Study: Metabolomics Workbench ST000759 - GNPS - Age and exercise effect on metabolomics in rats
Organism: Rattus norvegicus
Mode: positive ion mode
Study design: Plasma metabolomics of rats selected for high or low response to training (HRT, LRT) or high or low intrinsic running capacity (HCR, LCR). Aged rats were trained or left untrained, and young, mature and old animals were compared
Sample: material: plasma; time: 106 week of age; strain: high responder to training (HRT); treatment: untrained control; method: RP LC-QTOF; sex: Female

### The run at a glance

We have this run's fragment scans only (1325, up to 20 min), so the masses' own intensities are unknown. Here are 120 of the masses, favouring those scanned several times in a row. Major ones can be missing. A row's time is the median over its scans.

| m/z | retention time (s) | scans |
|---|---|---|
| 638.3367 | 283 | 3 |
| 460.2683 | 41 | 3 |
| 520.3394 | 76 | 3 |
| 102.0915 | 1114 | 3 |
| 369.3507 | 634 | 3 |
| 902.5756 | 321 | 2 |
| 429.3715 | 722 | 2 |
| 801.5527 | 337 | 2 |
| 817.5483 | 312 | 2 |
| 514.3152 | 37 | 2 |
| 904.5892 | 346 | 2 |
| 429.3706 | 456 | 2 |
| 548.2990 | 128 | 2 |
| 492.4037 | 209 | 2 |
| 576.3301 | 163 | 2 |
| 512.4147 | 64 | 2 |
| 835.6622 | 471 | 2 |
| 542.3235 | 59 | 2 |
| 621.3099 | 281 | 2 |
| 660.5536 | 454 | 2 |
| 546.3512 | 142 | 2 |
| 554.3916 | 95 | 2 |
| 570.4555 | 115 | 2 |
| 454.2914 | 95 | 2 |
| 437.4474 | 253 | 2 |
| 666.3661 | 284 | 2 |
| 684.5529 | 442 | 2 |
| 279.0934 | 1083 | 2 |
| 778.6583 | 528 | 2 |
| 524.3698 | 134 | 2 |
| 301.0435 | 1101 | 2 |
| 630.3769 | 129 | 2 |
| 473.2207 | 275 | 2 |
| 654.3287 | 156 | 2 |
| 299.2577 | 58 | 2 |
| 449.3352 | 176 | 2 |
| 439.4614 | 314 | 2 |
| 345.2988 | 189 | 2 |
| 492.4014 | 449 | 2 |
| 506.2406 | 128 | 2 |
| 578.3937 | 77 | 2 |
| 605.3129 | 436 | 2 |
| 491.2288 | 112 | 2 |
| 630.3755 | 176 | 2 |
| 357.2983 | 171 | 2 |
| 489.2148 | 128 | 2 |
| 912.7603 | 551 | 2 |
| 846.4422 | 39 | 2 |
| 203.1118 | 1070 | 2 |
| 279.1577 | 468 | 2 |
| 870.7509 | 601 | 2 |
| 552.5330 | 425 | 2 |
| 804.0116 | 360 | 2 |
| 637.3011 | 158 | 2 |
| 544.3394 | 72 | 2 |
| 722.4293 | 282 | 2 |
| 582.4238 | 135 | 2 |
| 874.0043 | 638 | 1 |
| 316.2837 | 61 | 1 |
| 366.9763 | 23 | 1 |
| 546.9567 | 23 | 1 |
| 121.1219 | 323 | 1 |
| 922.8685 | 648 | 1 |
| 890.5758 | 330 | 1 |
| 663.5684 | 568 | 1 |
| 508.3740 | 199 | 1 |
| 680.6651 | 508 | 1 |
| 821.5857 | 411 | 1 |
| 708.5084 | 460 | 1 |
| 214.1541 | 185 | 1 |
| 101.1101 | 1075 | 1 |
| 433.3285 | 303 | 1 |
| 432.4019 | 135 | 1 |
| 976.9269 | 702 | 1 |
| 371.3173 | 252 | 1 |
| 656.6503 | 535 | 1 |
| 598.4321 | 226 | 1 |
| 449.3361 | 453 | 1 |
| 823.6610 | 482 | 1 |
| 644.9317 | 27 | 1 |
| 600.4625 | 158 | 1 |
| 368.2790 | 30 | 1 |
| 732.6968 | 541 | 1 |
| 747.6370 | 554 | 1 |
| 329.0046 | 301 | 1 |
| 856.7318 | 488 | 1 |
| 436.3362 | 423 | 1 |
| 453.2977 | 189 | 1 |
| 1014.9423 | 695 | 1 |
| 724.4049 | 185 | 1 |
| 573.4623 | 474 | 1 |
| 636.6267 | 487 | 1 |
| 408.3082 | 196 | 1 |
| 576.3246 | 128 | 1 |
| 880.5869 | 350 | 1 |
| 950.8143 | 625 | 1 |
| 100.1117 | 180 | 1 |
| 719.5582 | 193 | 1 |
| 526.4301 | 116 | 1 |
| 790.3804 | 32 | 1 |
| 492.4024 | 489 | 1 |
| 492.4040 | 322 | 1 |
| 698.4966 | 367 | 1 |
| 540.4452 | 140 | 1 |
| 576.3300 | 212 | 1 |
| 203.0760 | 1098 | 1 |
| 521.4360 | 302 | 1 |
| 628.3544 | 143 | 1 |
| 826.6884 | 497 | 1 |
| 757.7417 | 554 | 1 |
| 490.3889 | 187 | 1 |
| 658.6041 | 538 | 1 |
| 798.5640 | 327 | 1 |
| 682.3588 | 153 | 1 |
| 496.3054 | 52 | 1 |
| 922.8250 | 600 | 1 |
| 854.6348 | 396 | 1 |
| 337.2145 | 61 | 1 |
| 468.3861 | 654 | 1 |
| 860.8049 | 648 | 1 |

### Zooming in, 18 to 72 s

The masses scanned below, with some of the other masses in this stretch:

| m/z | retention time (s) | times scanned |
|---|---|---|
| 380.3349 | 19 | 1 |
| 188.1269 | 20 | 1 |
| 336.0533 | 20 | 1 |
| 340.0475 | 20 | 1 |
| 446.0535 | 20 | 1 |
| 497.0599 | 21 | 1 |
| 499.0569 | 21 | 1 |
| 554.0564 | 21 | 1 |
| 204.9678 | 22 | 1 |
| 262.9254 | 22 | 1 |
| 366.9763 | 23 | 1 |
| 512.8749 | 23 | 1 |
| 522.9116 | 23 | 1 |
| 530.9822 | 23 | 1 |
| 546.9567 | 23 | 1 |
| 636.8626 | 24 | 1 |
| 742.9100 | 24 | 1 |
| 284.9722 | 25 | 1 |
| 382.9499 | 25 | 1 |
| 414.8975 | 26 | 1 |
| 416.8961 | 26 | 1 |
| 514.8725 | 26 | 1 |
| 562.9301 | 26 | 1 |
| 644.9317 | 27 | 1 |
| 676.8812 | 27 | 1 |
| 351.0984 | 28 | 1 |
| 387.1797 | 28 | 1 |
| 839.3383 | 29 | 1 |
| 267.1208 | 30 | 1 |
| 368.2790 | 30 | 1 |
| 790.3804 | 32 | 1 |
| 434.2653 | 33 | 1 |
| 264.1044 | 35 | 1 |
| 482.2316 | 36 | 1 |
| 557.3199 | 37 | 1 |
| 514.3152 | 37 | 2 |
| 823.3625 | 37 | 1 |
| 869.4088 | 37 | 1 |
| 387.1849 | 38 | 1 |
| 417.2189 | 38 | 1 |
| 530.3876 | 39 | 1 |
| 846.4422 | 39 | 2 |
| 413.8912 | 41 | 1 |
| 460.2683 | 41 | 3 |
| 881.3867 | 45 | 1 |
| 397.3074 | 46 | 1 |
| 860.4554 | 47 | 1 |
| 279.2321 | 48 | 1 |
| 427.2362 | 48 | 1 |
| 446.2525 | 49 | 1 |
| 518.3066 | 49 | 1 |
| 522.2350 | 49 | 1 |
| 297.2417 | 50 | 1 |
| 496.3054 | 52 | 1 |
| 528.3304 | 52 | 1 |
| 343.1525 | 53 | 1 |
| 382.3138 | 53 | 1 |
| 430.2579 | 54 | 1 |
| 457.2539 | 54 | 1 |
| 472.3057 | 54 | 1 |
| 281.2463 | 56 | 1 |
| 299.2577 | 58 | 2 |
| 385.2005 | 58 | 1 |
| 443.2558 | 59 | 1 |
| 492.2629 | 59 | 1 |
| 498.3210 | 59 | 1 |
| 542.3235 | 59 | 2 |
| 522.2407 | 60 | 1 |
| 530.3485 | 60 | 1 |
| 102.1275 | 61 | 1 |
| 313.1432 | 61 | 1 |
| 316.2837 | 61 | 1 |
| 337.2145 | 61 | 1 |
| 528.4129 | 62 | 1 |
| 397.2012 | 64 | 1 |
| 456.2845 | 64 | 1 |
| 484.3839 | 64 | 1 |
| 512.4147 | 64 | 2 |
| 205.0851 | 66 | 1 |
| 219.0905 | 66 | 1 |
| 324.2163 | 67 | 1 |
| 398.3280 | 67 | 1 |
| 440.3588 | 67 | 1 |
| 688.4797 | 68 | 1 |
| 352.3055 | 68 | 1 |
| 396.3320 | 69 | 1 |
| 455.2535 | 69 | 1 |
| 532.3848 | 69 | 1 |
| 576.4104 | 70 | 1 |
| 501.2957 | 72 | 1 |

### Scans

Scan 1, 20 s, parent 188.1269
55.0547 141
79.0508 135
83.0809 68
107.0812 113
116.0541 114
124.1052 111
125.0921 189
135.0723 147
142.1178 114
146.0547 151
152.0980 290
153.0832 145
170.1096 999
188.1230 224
Tentative composition C9H18NO3+. Much of the strong signal is not assigned to this ion.

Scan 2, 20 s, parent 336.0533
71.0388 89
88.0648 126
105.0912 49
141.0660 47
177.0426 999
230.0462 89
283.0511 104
Reads as metal adduct ion. (p = 0.55)

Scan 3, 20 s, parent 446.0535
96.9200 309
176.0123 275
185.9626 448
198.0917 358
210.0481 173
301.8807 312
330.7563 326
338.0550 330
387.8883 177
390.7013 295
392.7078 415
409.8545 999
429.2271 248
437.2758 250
Reads as inorganic or metal-containing ion. (p = 0.65)

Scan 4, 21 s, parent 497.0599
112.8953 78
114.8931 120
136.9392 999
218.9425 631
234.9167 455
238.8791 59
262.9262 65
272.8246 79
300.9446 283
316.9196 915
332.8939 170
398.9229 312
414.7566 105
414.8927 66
Reads as inorganic or metal-containing ion. (p = 0.80)

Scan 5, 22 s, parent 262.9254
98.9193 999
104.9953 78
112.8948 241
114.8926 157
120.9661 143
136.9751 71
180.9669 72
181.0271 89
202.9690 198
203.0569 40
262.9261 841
Reads as inorganic or metal-containing ion. (p = 0.80)

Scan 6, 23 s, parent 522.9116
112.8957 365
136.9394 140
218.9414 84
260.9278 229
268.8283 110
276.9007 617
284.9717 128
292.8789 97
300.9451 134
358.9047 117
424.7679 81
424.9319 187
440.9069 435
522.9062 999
Reads as inorganic or metal-containing ion. (p = 0.80)

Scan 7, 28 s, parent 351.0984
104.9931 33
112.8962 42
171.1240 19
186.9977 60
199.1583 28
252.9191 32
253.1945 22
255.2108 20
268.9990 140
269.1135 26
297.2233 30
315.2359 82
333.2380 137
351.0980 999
No confident match or formula.

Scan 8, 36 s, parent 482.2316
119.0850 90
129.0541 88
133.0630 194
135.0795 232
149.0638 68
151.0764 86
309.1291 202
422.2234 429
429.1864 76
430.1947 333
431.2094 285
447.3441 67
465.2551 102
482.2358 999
By mass alone: 151.0764 C9H11O2+, 119.0850 C9H11+.

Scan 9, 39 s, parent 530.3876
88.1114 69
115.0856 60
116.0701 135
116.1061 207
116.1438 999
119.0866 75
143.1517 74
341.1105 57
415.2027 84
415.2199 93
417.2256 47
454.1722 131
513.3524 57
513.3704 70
By mass alone: 119.0866 C9H11+, 116.1438 C7H18N+, 116.0701 C5H10NO2+, 88.1114 C5H14N+.

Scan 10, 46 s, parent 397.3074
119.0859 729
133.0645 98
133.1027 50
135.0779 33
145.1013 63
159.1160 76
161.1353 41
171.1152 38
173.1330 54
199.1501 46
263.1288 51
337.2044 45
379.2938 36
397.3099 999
By mass alone: 173.1330 C13H17+, 145.1013 C11H13+, 119.0859 C9H11+.

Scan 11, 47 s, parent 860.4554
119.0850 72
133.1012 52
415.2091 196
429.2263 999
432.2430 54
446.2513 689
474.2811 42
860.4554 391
By mass alone: 133.1012 C10H13+, 119.0850 C9H11+.

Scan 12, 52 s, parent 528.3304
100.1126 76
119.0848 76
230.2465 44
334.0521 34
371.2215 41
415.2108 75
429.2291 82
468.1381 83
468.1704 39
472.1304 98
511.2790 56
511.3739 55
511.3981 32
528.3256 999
By mass alone: 119.0848 C9H11+, 100.1126 C6H14N+.

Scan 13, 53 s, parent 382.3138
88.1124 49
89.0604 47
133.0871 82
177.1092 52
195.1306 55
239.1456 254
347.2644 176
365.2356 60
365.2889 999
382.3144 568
Mass differences fit NH3 to 365.2889. By mass alone: 133.0871 C6H13O3+.

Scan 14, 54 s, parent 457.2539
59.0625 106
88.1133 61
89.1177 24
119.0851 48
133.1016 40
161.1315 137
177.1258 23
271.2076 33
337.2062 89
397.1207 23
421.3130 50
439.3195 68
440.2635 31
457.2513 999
By mass alone: 133.1016 C10H13+, 119.0851 C9H11+.

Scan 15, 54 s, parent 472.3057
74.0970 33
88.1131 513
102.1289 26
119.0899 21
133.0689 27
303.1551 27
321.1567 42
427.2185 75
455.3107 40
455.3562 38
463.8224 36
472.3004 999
By mass alone: 88.1131 C5H14N+, 74.0970 C4H12N+.

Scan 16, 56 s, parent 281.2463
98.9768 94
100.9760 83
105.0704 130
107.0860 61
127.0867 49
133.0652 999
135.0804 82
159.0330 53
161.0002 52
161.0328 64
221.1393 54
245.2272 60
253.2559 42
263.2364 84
Tentative formulas, best first: C18H33O2+, score 0.87. If right, neutral C18H32O2, [M+H]+. Assuming C18H33O2+: assigned product ions: 263.2364 C18H31O+, 245.2272 C18H29+, 135.0804 C9H11O+, 107.0860 C8H11+, 105.0704 C8H9+.

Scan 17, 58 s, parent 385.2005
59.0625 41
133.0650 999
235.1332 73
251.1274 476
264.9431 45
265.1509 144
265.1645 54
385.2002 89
Tentative formulas, best first: C23H29O5+, score 0.47.

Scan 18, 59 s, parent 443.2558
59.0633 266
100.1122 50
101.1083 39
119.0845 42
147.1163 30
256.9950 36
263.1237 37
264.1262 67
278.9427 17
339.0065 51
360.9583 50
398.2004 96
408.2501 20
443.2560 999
Mass differences fit C2H7N to 398.2004. By mass alone: 147.1163 C11H15+, 101.1083 C5H13N2+, 100.1122 C6H14N+.

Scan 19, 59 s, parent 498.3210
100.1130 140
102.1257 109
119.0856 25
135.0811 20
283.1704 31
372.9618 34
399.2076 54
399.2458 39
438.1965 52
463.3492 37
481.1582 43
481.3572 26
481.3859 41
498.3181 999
By mass alone: 135.0811 C9H11O+, 119.0856 C9H11+, 100.1130 C6H14N+.

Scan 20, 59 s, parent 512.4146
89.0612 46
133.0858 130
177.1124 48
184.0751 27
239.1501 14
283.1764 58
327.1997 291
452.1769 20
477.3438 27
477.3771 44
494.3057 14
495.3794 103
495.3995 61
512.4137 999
Tentative composition C26H58NO8+. A better scan would help confirm this.

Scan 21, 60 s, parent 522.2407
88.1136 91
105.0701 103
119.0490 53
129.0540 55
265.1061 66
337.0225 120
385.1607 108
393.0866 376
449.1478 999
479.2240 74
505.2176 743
Mass differences fit NH3 to 505.2176. By mass alone: 105.0701 C8H9+.

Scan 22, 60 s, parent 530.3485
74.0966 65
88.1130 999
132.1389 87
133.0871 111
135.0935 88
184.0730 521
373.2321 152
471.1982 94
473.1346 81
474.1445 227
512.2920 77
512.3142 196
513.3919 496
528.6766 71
By mass alone: 132.1389 C7H18NO+, 88.1130 C5H14N+, 74.0966 C4H12N+.

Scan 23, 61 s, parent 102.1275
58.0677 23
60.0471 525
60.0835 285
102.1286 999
Tentative composition C6H16N+.

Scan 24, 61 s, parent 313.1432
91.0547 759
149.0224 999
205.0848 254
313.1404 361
Tentative composition C19H21O4+. A better scan would help confirm this.

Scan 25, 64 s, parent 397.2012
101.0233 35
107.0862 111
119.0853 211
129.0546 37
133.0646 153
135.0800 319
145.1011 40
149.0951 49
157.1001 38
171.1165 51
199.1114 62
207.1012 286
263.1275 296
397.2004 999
Tentative composition C24H29O5+. (p = 0.58).
Annotated peaks: m/z 101.0233 C4H5O3+; m/z 107.0862 C8H11+; m/z 119.0853 C9H11+; m/z 129.0546 C6H9O3+; m/z 133.0646 C9H9O+; m/z 135.0800 C9H11O+; m/z 145.1011 C11H13+; m/z 171.1165 C13H15+; m/z 199.1114 C14H15O+; m/z 207.1012 C12H15O3+; m/z 263.1275 C15H19O4+; m/z 397.2004 C24H29O5+ (precursor)
Ranked candidates for C24H30O6 [M+H-H2O]+: Dimethyldibenzylidene sorbitol, Cc1ccc(C2OC3COC(c4ccc(C)c(C)c4)OC3C(C(O)CO)O2)cc1C 10%; Cc1cc(C)cc(C2OC3COC(c4cc(C)cc(C)c4)OC3C(C(O)CO)O2)c1 3%; other 87%

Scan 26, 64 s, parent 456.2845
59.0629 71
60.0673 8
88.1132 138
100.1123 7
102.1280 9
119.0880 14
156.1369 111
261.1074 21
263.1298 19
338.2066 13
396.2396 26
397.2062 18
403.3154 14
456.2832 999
By mass alone: 102.1280 C6H16N+, 100.1123 C6H14N+.

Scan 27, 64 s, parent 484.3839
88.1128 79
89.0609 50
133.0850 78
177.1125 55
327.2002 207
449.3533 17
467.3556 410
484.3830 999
[M+NH4]+ of C24H50O8; a weak lead is CCCCCCCCCCOCCOCCOCCOCCOCCOCCOCCO or something close to it. (p = 0.56). Class: Organooxygen compounds.
Annotated peaks: m/z 177.1125 C8H17O4+; m/z 327.2002 C14H31O8+; m/z 467.3556 C24H51O8+ (NH3 lost); m/z 484.3830 C24H54NO8+ (precursor)

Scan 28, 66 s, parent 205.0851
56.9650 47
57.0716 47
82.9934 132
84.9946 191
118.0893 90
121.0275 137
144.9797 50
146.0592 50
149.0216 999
The ion is C12H13O3+. A better scan would help confirm this. Much of the strong signal is not assigned to this ion.

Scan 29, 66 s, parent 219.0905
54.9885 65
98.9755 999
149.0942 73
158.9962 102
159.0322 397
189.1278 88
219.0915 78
Reads as metal adduct ion. (p = 0.71)

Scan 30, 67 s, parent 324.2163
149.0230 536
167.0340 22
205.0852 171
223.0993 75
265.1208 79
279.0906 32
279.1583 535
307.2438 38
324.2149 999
Tentative formulas, best first: C18H30NO4+, score 0.65. Assuming C18H30NO4+: assigned product ions: 279.1583 C16H23O4+, 167.0340 C8H7O4+, 149.0230 C8H5O3+. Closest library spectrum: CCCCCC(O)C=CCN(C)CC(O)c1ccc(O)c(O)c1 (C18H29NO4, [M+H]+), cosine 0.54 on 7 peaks; too weak to name it.

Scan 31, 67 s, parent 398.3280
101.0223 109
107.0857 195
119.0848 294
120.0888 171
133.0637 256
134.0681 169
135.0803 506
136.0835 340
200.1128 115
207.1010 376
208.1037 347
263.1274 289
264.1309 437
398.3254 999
Tentative composition C23H44NO4+.

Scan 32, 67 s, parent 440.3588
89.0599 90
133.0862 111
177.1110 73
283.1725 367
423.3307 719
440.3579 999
Likely formula C22H46O7 ([M+NH4]+, ion C22H50NO7+). (p = 0.82). Class: Organooxygen compounds. A better scan would help confirm this.
Annotated peaks: m/z 89.0599 C4H9O2+; m/z 133.0862 C6H13O3+; m/z 423.3307 C22H47O7+ (NH3 lost); m/z 440.3579 C22H50NO7+ (precursor)
Ranked candidates for C22H46O7 [M+NH4]+: CCCCCCCCCCOCCOCCOCCOCCOCCOCCO 43%; CCCCCC(CCC)COCCOCCOCCOCCOCCOCCO 4%; CCCCCCCC(C)COCCOCCOCCOCCOCCOCCO 3%; CC(C)CCCCCCCOCCOCCOCCOCCOCCOCCO 3%; other 47%

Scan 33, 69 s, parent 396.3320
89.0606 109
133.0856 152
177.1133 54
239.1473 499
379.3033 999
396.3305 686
Tentative composition C20H46NO6+. A better scan would help confirm this.

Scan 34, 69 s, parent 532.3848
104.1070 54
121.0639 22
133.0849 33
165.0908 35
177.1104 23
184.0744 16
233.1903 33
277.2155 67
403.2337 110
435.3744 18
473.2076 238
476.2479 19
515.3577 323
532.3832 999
[M+NH4]+ of C28H50O8, probably CC(C)(C)CC(C)(C)c1ccc(OCCOCCOCCOCCOCCOCCOCCO)cc1. (p = 0.71).
Annotated peaks: m/z 165.0908 C10H13O2+; m/z 233.1903 C16H25O+ (*CCOc1ccc(C(C)(C)CC(C)(C)C)cc1); m/z 277.2155 C18H29O2+ (*CCOCCOc1ccc(C(C)(C)CC(C)(C)C)cc1); m/z 403.2337 C20H35O8+ (*c1ccc(OCCOCCOCCOCCOCCOCCOCCO)cc1); m/z 515.3577 C28H51O8+ (NH3 lost); m/z 532.3832 C28H54NO8+ (precursor)
Ranked candidates for C28H50O8 [M+NH4]+: CC(C)(C)CC(C)(C)c1ccc(OCCOCCOCCOCCOCCOCCOCCO)cc1 71%; CCCCCC(C)(C)c1ccc(OCCOCCOCCOCCOCCOCCOCCO)cc1 3%; other 26%

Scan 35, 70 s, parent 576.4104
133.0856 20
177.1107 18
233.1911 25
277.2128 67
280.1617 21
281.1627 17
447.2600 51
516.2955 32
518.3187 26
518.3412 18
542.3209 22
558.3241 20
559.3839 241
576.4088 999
Tentatively Anapoe-X-114, CC(C)(C)CC(C)(C)c1ccc(OCCOCCOCCOCCOCCOCCOCCOCCO)cc1 (C30H54O9, [M+NH4]+). (p = 0.69). Class: Benzene and substituted derivatives. A better scan would help confirm this.
Annotated peaks: m/z 133.0856 C6H13O3+; m/z 233.1911 C16H25O+; m/z 447.2600 C22H39O9+; m/z 559.3839 C30H55O9+ (NH3 lost); m/z 576.4088 C30H58NO9+ (precursor)
Ranked candidates for C30H54O9 [M+NH4]+: Anapoe-X-114, CC(C)(C)CC(C)(C)c1ccc(OCCOCCOCCOCCOCCOCCOCCOCCO)cc1 69%; CCCCCCCCc1ccc(OCCOCCOCCOCCOCCOCCOCCOCCO)cc1 3%; other 28%

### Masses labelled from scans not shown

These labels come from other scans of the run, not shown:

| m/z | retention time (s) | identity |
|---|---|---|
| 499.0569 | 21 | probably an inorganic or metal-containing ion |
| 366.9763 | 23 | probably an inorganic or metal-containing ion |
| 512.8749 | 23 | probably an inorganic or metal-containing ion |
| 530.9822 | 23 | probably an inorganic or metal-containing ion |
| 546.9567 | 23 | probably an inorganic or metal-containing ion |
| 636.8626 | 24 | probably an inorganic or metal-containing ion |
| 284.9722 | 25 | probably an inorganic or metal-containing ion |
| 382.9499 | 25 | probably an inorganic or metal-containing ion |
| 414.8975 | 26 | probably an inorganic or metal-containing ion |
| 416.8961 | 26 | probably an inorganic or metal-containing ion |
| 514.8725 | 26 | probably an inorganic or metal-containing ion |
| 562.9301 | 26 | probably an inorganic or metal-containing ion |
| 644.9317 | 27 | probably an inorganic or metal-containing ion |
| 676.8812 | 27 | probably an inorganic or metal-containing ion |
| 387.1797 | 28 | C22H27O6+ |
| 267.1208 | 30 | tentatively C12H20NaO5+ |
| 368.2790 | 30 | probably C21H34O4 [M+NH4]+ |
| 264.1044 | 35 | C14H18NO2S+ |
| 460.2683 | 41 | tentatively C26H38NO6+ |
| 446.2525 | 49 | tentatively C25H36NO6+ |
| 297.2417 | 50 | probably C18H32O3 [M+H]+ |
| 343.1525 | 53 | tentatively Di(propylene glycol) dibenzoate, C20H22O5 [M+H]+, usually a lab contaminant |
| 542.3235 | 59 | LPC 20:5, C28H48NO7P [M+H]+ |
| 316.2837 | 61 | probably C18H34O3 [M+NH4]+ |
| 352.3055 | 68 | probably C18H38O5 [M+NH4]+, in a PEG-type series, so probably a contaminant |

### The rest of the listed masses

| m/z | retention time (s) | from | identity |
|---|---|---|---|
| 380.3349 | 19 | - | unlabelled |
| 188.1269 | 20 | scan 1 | tentatively C9H18NO3+ (the spectrum may be mixed) |
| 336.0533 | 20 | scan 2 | probably a metal adduct ion |
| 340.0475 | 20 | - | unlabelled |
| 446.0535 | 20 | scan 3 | probably an inorganic or metal-containing ion |
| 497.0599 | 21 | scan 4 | probably an inorganic or metal-containing ion |
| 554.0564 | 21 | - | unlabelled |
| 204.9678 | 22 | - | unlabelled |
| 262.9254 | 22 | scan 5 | probably an inorganic or metal-containing ion |
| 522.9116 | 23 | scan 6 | probably an inorganic or metal-containing ion |
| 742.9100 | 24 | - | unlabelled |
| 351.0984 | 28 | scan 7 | unlabelled |
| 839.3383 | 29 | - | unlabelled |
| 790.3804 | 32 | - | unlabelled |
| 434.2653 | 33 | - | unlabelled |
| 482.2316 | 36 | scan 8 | unlabelled |
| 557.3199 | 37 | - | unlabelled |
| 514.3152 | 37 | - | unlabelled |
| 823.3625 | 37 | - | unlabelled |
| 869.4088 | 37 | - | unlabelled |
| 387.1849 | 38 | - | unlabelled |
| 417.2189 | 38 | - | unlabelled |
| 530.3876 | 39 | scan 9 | unlabelled |
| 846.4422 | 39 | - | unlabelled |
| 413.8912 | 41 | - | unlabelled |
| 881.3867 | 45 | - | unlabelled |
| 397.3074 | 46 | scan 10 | unlabelled |
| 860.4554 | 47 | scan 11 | unlabelled |
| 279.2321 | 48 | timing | probably [M+H-H2O]+ of the molecule that gives 297.2417 (C18H32O3) |
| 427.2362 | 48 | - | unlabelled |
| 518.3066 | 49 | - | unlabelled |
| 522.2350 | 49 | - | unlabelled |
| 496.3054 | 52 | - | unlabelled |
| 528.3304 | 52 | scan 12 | unlabelled |
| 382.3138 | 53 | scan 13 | unlabelled |
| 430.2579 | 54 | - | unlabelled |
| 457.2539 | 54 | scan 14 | unlabelled |
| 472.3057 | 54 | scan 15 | unlabelled |
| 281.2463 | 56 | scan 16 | unlabelled |
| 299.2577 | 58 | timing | probably [M+H]+ of the molecule that gives 316.2837 (C18H34O3) |
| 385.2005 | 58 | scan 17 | unlabelled |
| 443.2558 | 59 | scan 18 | unlabelled |
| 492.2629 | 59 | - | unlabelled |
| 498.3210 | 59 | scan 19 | unlabelled |
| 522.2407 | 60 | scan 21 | unlabelled |
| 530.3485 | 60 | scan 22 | unlabelled |
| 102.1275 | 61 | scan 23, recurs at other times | tentatively C6H16N+ (perhaps background, or a peak's tail) |
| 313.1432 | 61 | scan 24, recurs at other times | tentatively C19H21O4+ (perhaps background, or a peak's tail) |
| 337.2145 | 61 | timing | probably [M+K]+ of the molecule that gives 316.2837 (C18H34O3) |
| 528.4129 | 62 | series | likely a PEG-type polymer or detergent, in a series with steps of C2H4O |
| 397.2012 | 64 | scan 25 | tentatively C24H29O5+ |
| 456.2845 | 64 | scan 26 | unlabelled |
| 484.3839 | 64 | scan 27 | tentatively CCCCCCCCCCOCCOCCOCCOCCOCCOCCOCCO or an isomer, C24H50O8 [M+NH4]+, usually a lab contaminant |
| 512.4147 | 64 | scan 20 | tentatively C26H58NO8+, in a PEG-type series, so probably a contaminant |
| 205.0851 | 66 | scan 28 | probably C12H13O3+ (the spectrum may be mixed) |
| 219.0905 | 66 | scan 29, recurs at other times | probably a metal adduct ion (perhaps background, or a peak's tail) |
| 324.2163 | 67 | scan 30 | unlabelled |
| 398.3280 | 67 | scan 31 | tentatively C23H44NO4+ |
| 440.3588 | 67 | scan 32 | probably C22H46O7 [M+NH4]+, in a PEG-type series, so probably a contaminant |
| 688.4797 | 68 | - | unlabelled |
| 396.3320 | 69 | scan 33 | tentatively C20H46NO6+, in a PEG-type series, so probably a contaminant |
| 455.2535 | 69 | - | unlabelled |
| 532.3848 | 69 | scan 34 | likely CC(C)(C)CC(C)(C)c1ccc(OCCOCCOCCOCCOCCOCCOCCO)cc1, C28H50O8 [M+NH4]+, usually a lab contaminant |
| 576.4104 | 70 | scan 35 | tentatively Anapoe-X-114, C30H54O9 [M+NH4]+, usually a lab contaminant |
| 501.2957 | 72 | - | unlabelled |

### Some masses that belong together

- At 50 s, 2 masses probably come from one molecule, C18H32O3: 297.2417 [M+H]+ and 279.2321 [M+H-H2O]+.
- At 61 s, 3 masses probably come from one molecule, C18H34O3: 316.2837 [M+NH4]+, 299.2577 [M+H]+ and 337.2145 [M+K]+.